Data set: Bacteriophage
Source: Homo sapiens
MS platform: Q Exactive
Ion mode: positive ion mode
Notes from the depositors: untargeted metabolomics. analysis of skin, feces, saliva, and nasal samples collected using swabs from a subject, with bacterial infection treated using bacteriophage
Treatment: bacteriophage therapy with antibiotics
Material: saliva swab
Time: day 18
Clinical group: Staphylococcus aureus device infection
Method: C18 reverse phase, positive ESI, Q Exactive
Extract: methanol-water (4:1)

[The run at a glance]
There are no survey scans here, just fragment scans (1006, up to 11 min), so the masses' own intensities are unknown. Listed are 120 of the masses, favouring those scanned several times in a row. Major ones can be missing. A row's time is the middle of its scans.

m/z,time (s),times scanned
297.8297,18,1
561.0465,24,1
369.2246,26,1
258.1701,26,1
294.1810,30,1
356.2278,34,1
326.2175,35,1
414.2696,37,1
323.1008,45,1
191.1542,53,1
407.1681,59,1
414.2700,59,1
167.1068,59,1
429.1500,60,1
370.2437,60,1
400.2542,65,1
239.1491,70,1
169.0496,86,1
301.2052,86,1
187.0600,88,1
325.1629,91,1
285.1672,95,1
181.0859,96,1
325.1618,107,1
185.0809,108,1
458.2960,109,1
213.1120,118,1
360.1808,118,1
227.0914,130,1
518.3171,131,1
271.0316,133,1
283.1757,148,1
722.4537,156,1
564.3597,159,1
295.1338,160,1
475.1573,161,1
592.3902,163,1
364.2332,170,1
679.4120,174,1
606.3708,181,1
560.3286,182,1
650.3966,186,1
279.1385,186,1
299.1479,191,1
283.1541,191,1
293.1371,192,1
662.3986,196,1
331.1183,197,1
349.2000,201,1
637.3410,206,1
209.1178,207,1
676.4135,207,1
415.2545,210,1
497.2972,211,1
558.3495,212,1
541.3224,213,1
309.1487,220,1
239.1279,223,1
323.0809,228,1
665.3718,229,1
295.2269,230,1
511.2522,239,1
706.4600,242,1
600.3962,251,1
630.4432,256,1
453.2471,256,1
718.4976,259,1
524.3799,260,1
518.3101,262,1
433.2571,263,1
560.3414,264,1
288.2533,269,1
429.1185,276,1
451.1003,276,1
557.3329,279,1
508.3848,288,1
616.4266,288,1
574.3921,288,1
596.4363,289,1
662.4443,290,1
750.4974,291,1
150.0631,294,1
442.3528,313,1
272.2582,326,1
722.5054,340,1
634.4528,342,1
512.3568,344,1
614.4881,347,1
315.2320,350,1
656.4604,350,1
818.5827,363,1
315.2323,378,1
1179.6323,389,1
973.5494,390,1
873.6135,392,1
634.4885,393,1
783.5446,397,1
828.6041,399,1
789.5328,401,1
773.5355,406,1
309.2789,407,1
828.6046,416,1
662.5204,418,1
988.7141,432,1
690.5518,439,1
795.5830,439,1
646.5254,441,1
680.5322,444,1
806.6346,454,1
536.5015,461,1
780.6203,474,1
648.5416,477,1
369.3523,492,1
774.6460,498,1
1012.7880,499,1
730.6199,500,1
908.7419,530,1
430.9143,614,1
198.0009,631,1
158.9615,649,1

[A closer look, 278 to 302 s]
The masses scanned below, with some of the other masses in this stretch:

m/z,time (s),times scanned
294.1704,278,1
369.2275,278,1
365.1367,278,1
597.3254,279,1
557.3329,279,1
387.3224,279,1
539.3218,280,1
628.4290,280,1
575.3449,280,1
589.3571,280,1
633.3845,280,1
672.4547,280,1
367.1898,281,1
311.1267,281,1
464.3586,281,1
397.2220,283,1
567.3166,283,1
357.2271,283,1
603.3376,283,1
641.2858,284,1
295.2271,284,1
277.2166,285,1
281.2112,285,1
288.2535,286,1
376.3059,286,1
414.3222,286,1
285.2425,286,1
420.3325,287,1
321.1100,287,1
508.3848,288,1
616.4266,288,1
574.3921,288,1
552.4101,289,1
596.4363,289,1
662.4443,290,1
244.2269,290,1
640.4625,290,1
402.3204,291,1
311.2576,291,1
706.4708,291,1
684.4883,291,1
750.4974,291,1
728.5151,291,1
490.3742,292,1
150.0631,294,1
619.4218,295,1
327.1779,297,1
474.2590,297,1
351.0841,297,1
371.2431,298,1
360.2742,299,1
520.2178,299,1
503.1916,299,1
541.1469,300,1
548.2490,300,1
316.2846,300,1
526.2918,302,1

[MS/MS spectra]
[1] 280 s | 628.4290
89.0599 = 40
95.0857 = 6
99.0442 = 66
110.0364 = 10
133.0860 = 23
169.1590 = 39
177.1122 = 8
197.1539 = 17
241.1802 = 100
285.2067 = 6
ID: Fragments with one fitting formula: 169.1590 C11H21O+, 133.0860 C6H13O3+, 99.0442 C5H7O2+, 95.0857 C7H11+, 89.0599 C4H9O2+. Commonly read as 133.0860 (polyethylene glycol unit), 89.0599 (polyethylene glycol unit), though other structures fit. No confident formula. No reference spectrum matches.

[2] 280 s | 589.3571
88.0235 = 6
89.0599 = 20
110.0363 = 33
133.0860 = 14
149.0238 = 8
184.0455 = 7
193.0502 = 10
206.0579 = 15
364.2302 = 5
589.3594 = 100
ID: Fragments with one fitting formula: 133.0860 C6H13O3+, 89.0599 C4H9O2+. Commonly read as 133.0860 (polyethylene glycol unit), 89.0599 (polyethylene glycol unit), though other structures fit. No confident formula. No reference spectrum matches.

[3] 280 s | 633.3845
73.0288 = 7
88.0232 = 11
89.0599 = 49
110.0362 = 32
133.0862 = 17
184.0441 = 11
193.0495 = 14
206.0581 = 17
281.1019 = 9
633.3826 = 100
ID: Ranked ion formulas (unconfirmed): C32H57O12+ 0.63. The first would be C32H56O12 as [M+H]+. Assuming C32H57O12+: assigned ions: 281.1019 C14H17O6+, 193.0495 C10H9O4+, 133.0862 C6H13O3+, 89.0599 C4H9O2+, 73.0288 C3H5O2+. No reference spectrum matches.

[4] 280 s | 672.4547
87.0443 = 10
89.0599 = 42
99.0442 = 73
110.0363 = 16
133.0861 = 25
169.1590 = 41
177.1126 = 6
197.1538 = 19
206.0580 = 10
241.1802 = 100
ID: Ion formula probably C32H66NO13+. The call may need more than this one scan.
Assigned peaks:
  241.1802 C14H25O3+
  197.1538 C12H21O2+
  177.1126 C8H17O4+
  169.1590 C11H21O+
  133.0861 C6H13O3+
  110.0363 C6H6O2+•
  99.0442 C5H7O2+
  89.0599 C4H9O2+
  87.0443 C4H7O2+

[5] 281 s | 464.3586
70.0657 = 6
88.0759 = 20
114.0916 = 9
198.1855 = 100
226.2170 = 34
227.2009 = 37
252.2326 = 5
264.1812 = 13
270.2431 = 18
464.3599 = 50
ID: Ion formula probably C24H50NO7+. Another ion of the same compound would help confirm this.
Assigned peaks:
  464.3599 C24H50NO7+ (precursor)
  270.2431 C16H32NO2+
  264.1812 C12H26NO5+
  252.2326 C16H30NO+
  227.2009 C14H27O2+
  226.2170 C14H28NO+
  198.1855 C12H24NO+
  114.0916 C6H12NO+
  88.0759 C4H10NO+
  70.0657 C4H8N+

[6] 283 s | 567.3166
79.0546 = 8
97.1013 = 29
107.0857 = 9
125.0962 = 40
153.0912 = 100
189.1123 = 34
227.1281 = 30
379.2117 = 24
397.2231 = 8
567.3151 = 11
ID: Ion formula probably C30H47O10+. Another ion of the same compound would help confirm this.
Assigned peaks:
  567.3151 C30H47O10+ (precursor)
  397.2231 C21H33O7+
  379.2117 C21H31O6+
  227.1281 C12H19O4+
  189.1123 C9H17O4+
  153.0912 C9H13O2+
  125.0962 C8H13O+
  107.0857 C8H11+
  97.1013 C7H13+
  79.0546 C6H7+

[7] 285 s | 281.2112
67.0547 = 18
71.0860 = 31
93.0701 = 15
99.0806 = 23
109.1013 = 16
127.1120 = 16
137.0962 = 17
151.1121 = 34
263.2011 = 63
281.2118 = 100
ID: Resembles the [M+H-H2O]+ spectrum of FA 18:3;O2 (m/z 293.2111); the precursor differs by -C. Ion formula C17H29O3+. The scaffold is a hypothesis.
Assigned peaks:
  281.2118 C17H29O3+ (precursor)
  263.2011 C17H27O2+
  151.1121 C10H15O+
  137.0962 C9H13O+
  109.1013 C8H13+
  99.0806 C6H11O+
  93.0701 C7H9+
  71.0860 C5H11+
  67.0547 C5H7+

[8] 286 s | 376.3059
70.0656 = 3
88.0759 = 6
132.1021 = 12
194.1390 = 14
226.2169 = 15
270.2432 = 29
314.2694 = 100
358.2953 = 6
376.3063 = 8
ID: [M+H]+ of C20H41NO5; a weak lead is N,N-bis[2-(2-hydroxyethoxy)ethyl]dodecanamide, CCCCCCCCCCCC(=O)N(CCOCCO)CCOCCO or something close to it.
Assigned peaks:
  376.3063 C20H42NO5+ (precursor)
  358.2953 C20H40NO4+
  314.2694 C18H36NO3+
  270.2432 C16H32NO2+
  226.2169 C14H28NO+
  194.1390 C8H20NO4+
  132.1021 C6H14NO2+
  88.0759 C4H10NO+

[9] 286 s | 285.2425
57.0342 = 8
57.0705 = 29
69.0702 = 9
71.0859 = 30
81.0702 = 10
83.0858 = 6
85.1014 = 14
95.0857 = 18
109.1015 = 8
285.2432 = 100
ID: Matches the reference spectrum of MG 14:0: C17H34O4, ion [M+H-H2O]+. Compound class: monoacylglycerol.
Assigned peaks:
  285.2432 C17H33O3+ (precursor)
  109.1015 C8H13+
  95.0857 C7H11+
  85.1014 C6H13+
  83.0858 C6H11+
  81.0702 C6H9+
  71.0859 C5H11+
  69.0702 C5H9+
  57.0705 C4H9+
  57.0342 C3H5O+

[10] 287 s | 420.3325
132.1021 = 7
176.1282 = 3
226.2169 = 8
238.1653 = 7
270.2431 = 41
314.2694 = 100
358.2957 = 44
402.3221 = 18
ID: Likely formula C22H45NO6 ([M+H]+, ion C22H46NO6+).
Assigned peaks:
  402.3221 C22H44NO5+
  358.2957 C20H40NO4+
  314.2694 C18H36NO3+
  270.2431 C16H32NO2+
  238.1653 C10H24NO5+
  226.2169 C14H28NO+
  132.1021 C6H14NO2+
Structure candidates for C22H45NO6 [M+H]+, most likely first:
  CCCCCCCCCCCC(=O)N(CCOCCO)CCOCCOCCO (in silico): 17%
  other: 83%

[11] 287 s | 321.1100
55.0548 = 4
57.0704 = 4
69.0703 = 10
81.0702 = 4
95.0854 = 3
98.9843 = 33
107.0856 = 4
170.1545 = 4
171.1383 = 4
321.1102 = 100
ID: Ion formula probably C18H18NaO4+.
Assigned peaks:
  321.1102 C18H18NaO4+ (precursor)
  107.0856 C8H11+
  95.0854 C7H11+
  81.0702 C6H9+
  69.0703 C5H9+
  57.0704 C4H9+
  55.0548 C4H7+

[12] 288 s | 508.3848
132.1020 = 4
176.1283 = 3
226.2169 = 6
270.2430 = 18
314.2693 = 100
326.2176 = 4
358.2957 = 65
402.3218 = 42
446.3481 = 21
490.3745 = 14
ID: C26H54NO8+ fits the precursor's mass; [M+H]+ of C26H53NO8. Structure not assigned.
Assigned peaks:
  490.3745 C26H52NO7+
  446.3481 C24H48NO6+
  402.3218 C22H44NO5+
  358.2957 C20H40NO4+
  314.2693 C18H36NO3+
  270.2430 C16H32NO2+
  226.2169 C14H28NO+

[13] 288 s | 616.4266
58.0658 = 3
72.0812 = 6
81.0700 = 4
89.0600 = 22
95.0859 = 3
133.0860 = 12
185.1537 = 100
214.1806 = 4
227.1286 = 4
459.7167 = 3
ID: Tentatively CCCCCCCCC(=O)OCCOCCOCCOCCOCCOCCOCCOCCOCCOCCO (C29H58O12, [M+NH4]+). Likely class: Fatty Acyls.
Assigned peaks:
  227.1286 C12H19O4+
  185.1537 C11H21O2+
  133.0860 C6H13O3+
  89.0600 C4H9O2+
Structure candidates for C29H58O12 [M+NH4]+, most likely first:
  CCCCCCCCC(=O)OCCOCCOCCOCCOCCOCCOCCOCCOCCOCCO: 61%
  other: 39%

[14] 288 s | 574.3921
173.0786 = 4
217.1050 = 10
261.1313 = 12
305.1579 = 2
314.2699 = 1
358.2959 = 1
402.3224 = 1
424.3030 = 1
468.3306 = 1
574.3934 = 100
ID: Ranked ion formulas (unconfirmed): C28H57NNaO9+ 0.22. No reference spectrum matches.

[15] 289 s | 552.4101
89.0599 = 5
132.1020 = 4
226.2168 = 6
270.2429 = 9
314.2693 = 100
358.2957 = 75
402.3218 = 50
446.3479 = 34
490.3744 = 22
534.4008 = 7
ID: Best formula C28H57NO9 as [M+H]+; not identified further.
Assigned peaks:
  534.4008 C28H56NO8+
  490.3744 C26H52NO7+
  446.3479 C24H48NO6+
  402.3218 C22H44NO5+
  358.2957 C20H40NO4+
  314.2693 C18H36NO3+
  270.2429 C16H32NO2+
  226.2168 C14H28NO+
  132.1020 C6H14NO2+
  89.0599 C4H9O2+

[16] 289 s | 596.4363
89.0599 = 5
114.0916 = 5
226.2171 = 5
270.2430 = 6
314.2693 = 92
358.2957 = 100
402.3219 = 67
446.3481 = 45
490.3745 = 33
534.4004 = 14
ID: Likely formula C30H61NO10 ([M+H]+, ion C30H62NO10+). Likely class: Fatty Acyls.
Assigned peaks:
  534.4004 C28H56NO8+
  490.3745 C26H52NO7+
  446.3481 C24H48NO6+
  402.3219 C22H44NO5+
  358.2957 C20H40NO4+
  314.2693 C18H36NO3+
  270.2430 C16H32NO2+
  226.2171 C14H28NO+
  114.0916 C6H12NO+
  89.0599 C4H9O2+

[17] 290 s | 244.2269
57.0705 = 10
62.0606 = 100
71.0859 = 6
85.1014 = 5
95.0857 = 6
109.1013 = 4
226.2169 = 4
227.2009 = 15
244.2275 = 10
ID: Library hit: N-lauroylethanolamine; C14H29NO2; [M+H]+; CCCCCCCCCCCC(=O)NCCO. Branching and double-bond position are not determined by this spectrum. (Organic nitrogen compounds / Organonitrogen compounds).
Assigned peaks:
  244.2275 C14H30NO2+ (precursor)
  227.2009 C14H27O2+
  226.2169 C14H28NO+
  109.1013 C8H13+
  95.0857 C7H11+
  71.0859 C5H11+
  62.0606 C2H8NO+
  57.0705 C4H9+

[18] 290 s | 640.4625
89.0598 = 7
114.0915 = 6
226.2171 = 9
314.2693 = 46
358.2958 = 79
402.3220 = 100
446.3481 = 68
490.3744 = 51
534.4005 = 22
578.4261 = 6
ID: Fragments with one fitting formula: 114.0915 C6H12NO+, 89.0598 C4H9O2+. Ranked ion formulas (unconfirmed): C32H66NO11+ 0.46. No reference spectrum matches.

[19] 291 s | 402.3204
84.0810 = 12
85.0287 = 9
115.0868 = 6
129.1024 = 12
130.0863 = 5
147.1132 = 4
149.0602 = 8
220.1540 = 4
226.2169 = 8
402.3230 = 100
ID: Lipid: CAR 15:0;O (C22H43NO5, [M+H]+). The places of the oxygens and of any double bond are not determined.
Assigned peaks:
  402.3230 C22H44NO5+ (precursor)
  226.2169 C14H28NO+
  220.1540 C10H22NO4+
  149.0602 C9H9O2+
  130.0863 C6H12NO2+
  85.0287 C4H5O2+
  84.0810 C5H10N+

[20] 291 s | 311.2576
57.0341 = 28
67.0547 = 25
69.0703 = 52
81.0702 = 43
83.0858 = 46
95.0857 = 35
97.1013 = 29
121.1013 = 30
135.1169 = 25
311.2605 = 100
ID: C19H36O4, seen as [M+H-H2O]+: MG 16:1. Belongs to monoacylglycerol.
Assigned peaks:
  311.2605 C19H35O3+ (precursor)
  135.1169 C10H15+
  121.1013 C9H13+
  97.1013 C7H13+
  95.0857 C7H11+
  83.0858 C6H11+
  81.0702 C6H9+
  69.0703 C5H9+
  67.0547 C5H7+
  57.0341 C3H5O+

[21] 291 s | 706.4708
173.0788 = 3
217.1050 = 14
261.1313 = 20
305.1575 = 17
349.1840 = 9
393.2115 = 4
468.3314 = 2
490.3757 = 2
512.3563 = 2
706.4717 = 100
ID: No confident formula. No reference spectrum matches.

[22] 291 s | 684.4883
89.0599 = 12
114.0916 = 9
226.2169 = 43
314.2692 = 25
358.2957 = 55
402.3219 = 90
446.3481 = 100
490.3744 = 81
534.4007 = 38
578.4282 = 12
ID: Fragments with one fitting formula: 114.0916 C6H12NO+, 89.0599 C4H9O2+. Ranked ion formulas (unconfirmed): C34H70NO12+ 0.22. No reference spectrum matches.

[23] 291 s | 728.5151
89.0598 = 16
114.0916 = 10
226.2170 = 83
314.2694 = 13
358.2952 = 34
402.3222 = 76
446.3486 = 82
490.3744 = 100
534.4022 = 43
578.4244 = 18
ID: Fragments with one fitting formula: 114.0916 C6H12NO+, 89.0598 C4H9O2+. Commonly read as 89.0598 (polyethylene glycol unit), though other structures fit. No confident formula. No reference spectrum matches.

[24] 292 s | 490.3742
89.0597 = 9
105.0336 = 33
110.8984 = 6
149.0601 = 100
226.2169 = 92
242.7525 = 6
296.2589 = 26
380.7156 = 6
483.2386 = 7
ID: Ranked ion formulas (unconfirmed): C26H52NO7+ 0.83. Assuming C26H52NO7+: assigned product ions: 296.2589 C18H34NO2+, 226.2169 C14H28NO+, 149.0601 C9H9O2+, 105.0336 C7H5O+. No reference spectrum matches.

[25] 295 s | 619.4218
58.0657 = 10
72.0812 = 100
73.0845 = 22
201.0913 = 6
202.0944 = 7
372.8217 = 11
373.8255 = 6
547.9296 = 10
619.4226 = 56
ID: Fragments with one fitting formula: 72.0812 C4H10N+, 58.0657 C3H8N+. No confident formula. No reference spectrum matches.

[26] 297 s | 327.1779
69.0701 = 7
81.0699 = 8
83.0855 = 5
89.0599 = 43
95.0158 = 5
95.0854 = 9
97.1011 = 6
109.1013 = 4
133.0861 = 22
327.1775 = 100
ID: Likely formula C15H28O6 ([M+Na]+, ion C15H28NaO6+).
Assigned peaks:
  327.1775 C15H28NaO6+ (precursor)
  133.0861 C6H13O3+
  109.1013 C8H13+
  97.1011 C7H13+
  95.0854 C7H11+
  89.0599 C4H9O2+
  83.0855 C6H11+
  81.0699 C6H9+
  69.0701 C5H9+

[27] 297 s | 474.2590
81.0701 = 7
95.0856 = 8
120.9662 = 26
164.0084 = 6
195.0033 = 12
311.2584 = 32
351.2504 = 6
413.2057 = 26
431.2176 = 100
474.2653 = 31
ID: A weak lead: LPE 16:1, C21H42NO7P, [M+Na]+.
Assigned peaks:
  474.2653 C21H42NNaO7P+ (precursor)
  431.2176 C19H37NaO7P+
  413.2057 C19H35NaO6P+
  351.2504 C19H36NaO4+
  311.2584 C19H35O3+
  195.0033 C3H9NaO6P+
  164.0084 C2H8NNaO4P+
  95.0856 C7H11+
  81.0701 C6H9+

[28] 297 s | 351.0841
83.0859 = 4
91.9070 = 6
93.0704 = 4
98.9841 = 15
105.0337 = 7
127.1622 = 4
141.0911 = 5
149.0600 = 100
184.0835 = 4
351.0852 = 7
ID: Ion formula probably C18H16NaO6+.
Assigned peaks:
  351.0852 C18H16NaO6+ (precursor)
  149.0600 C9H9O2+
  105.0337 C7H5O+

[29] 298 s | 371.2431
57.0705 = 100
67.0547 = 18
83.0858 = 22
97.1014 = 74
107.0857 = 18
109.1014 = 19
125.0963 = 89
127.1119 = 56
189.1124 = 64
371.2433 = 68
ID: Ion formula probably C20H35O6+.
Assigned peaks:
  371.2433 C20H35O6+ (precursor)
  189.1124 C9H17O4+
  127.1119 C8H15O+
  125.0963 C8H13O+
  109.1014 C8H13+
  107.0857 C8H11+
  97.1014 C7H13+
  83.0858 C6H11+
  67.0547 C5H7+
  57.0705 C4H9+

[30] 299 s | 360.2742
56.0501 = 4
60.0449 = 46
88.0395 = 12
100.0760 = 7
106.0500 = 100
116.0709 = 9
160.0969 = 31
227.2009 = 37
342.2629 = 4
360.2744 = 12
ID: Likely formula C19H37NO5 ([M+H]+, ion C19H38NO5+).
Assigned peaks:
  360.2744 C19H38NO5+ (precursor)
  227.2009 C14H27O2+
  160.0969 C7H14NO3+
  116.0709 C5H10NO2+
  106.0500 C3H8NO3+
  100.0760 C5H10NO+
  88.0395 C3H6NO2+
  60.0449 C2H6NO+
  56.0501 C3H6N+

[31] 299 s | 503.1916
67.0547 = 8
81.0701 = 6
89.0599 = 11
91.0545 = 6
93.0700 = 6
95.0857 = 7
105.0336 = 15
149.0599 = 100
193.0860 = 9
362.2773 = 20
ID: Likely formula C26H30O10 ([M+H]+, ion C26H31O10+).
Assigned peaks:
  193.0860 C11H13O3+
  149.0599 C9H9O2+
  105.0336 C7H5O+
  95.0857 C7H11+
  93.0700 C7H9+
  91.0545 C7H7+
  89.0599 C4H9O2+
  81.0701 C6H9+
  67.0547 C5H7+
Structure candidates for C26H30O10 [M+H]+, most likely first:
  O=C(CCC(=O)OCCOCCOC(=O)c1ccccc1)OCCOCCOC(=O)c1ccccc1 (in silico): 16%
  other: 84%

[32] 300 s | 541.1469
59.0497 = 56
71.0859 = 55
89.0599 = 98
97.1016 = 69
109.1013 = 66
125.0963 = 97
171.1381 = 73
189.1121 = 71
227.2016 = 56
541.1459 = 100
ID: Elutes with scan 31, and together they fit one molecule, C26H30O10, as [M+H]+ there and [M+K]+ here. That would make the ion C26H30KO10+.
Assigned peaks:
  541.1459 C26H30KO10+ (precursor)
  189.1121 C9H17O4+
  171.1381 C10H19O2+
  125.0963 C8H13O+
  109.1013 C8H13+
  97.1016 C7H13+
  89.0599 C4H9O2+
  71.0859 C5H11+
  59.0497 C3H7O+

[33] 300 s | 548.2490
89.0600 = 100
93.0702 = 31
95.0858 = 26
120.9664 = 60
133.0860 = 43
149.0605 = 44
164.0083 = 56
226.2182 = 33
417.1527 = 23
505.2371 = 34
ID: Ion formula probably C28H38NO10+.
Assigned peaks:
  149.0605 C9H9O2+
  133.0860 C6H13O3+
  95.0858 C7H11+
  93.0702 C7H9+
  89.0600 C4H9O2+

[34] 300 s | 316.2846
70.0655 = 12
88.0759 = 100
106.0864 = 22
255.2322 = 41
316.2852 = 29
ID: Likely N,N-bis(2-hydroxyethyl)tetradecanamide, CCCCCCCCCCCCCC(=O)N(CCO)CCO or a close isomer (C18H37NO3, [M+H]+). Likely class: Fatty Acyls.
Assigned peaks:
  316.2852 C18H38NO3+ (precursor)
  255.2322 C16H31O2+
  106.0864 C4H12NO2+
  88.0759 C4H10NO+
  70.0655 C4H8N+

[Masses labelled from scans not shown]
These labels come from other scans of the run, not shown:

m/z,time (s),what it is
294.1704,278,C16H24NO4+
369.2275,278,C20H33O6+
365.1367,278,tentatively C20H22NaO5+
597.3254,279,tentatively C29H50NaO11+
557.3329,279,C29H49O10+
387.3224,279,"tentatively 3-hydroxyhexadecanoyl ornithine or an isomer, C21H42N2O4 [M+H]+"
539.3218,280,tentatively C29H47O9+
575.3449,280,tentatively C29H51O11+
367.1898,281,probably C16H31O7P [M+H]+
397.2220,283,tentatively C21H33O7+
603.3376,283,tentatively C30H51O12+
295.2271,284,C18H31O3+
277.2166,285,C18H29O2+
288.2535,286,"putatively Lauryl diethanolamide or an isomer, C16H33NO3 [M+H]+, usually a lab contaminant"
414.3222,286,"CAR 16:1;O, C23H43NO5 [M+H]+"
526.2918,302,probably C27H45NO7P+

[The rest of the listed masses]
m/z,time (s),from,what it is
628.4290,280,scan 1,unknown
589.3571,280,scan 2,unknown
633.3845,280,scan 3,unknown
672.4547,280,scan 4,tentatively C32H66NO13+
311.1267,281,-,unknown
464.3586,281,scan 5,"tentatively C24H50NO7+, in a PEG-type series, so probably a contaminant"
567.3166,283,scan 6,tentatively C30H47O10+
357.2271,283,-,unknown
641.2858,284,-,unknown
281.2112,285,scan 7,C17H29O3+
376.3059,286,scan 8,"tentatively N,N-bis[2-(2-hydroxyethoxy)ethyl]dodecanamide or an isomer, C20H41NO5 [M+H]+, though it lies in a PEG-type series"
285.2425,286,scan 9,"putatively MG 14:0, C17H34O4 [M+H-H2O]+"
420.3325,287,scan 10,"probably C22H45NO6 [M+H]+, in a PEG-type series, so probably a contaminant"
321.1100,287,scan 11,tentatively C18H18NaO4+
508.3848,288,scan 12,"probably C26H53NO8 [M+H]+, in a PEG-type series, so probably a contaminant"
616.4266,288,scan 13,"tentatively CCCCCCCCC(=O)OCCOCCOCCOCCOCCOCCOCCOCCOCCOCCO, C29H58O12 [M+NH4]+, usually a lab contaminant"
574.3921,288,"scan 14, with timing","probably [M+Na]+ of the molecule that gives 552.4101 (C28H57NO9), in a PEG-type series, so probably a contaminant"
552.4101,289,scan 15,"probably C28H57NO9 [M+H]+, in a PEG-type series, so probably a contaminant"
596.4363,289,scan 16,"probably C30H61NO10 [M+H]+, in a PEG-type series, so probably a contaminant"
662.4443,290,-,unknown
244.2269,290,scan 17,"putatively N-lauroylethanolamine or an isomer, C14H29NO2 [M+H]+"
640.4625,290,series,"probably an ethoxylated polymer, one of a series with steps of C2H4O"
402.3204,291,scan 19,"CAR 15:0;O, C22H43NO5 [M+H]+"
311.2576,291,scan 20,"putatively MG 16:1, C19H36O4 [M+H-H2O]+"
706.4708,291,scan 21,unknown
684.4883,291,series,"probably an ethoxylated polymer, one of a series with steps of C2H4O"
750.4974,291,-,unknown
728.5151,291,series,"probably an ethoxylated polymer, one of a series with steps of C2H4O"
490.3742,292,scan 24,unknown
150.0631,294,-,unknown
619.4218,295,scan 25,unknown
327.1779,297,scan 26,probably C15H28O6 [M+Na]+
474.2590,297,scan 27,"tentatively LPE 16:1, C21H42NO7P [M+Na]+"
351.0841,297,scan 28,tentatively C18H16NaO6+
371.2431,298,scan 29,tentatively C20H35O6+
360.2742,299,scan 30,probably C19H37NO5 [M+H]+
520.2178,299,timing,probably [M+NH4]+ of the molecule that gives 503.1916 (C26H30O10)
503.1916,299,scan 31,probably C26H30O10 [M+H]+
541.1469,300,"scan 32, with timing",probably [M+K]+ of the molecule that gives 503.1916 (C26H30O10)
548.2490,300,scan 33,tentatively C28H38NO10+
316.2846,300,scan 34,"likely N,N-bis(2-hydroxyethyl)tetradecanamide or an isomer, C18H37NO3 [M+H]+, usually a lab contaminant"

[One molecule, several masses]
- At 289 s, 2 masses probably come from one molecule, C28H57NO9, in a PEG-type series, so probably a contaminant: 552.4101 [M+H]+ and 574.3921 [M+Na]+.
- At 299 s, 3 masses probably come from one molecule, C26H30O10: 503.1916 [M+H]+, 520.2178 [M+NH4]+ and 541.1469 [M+K]+.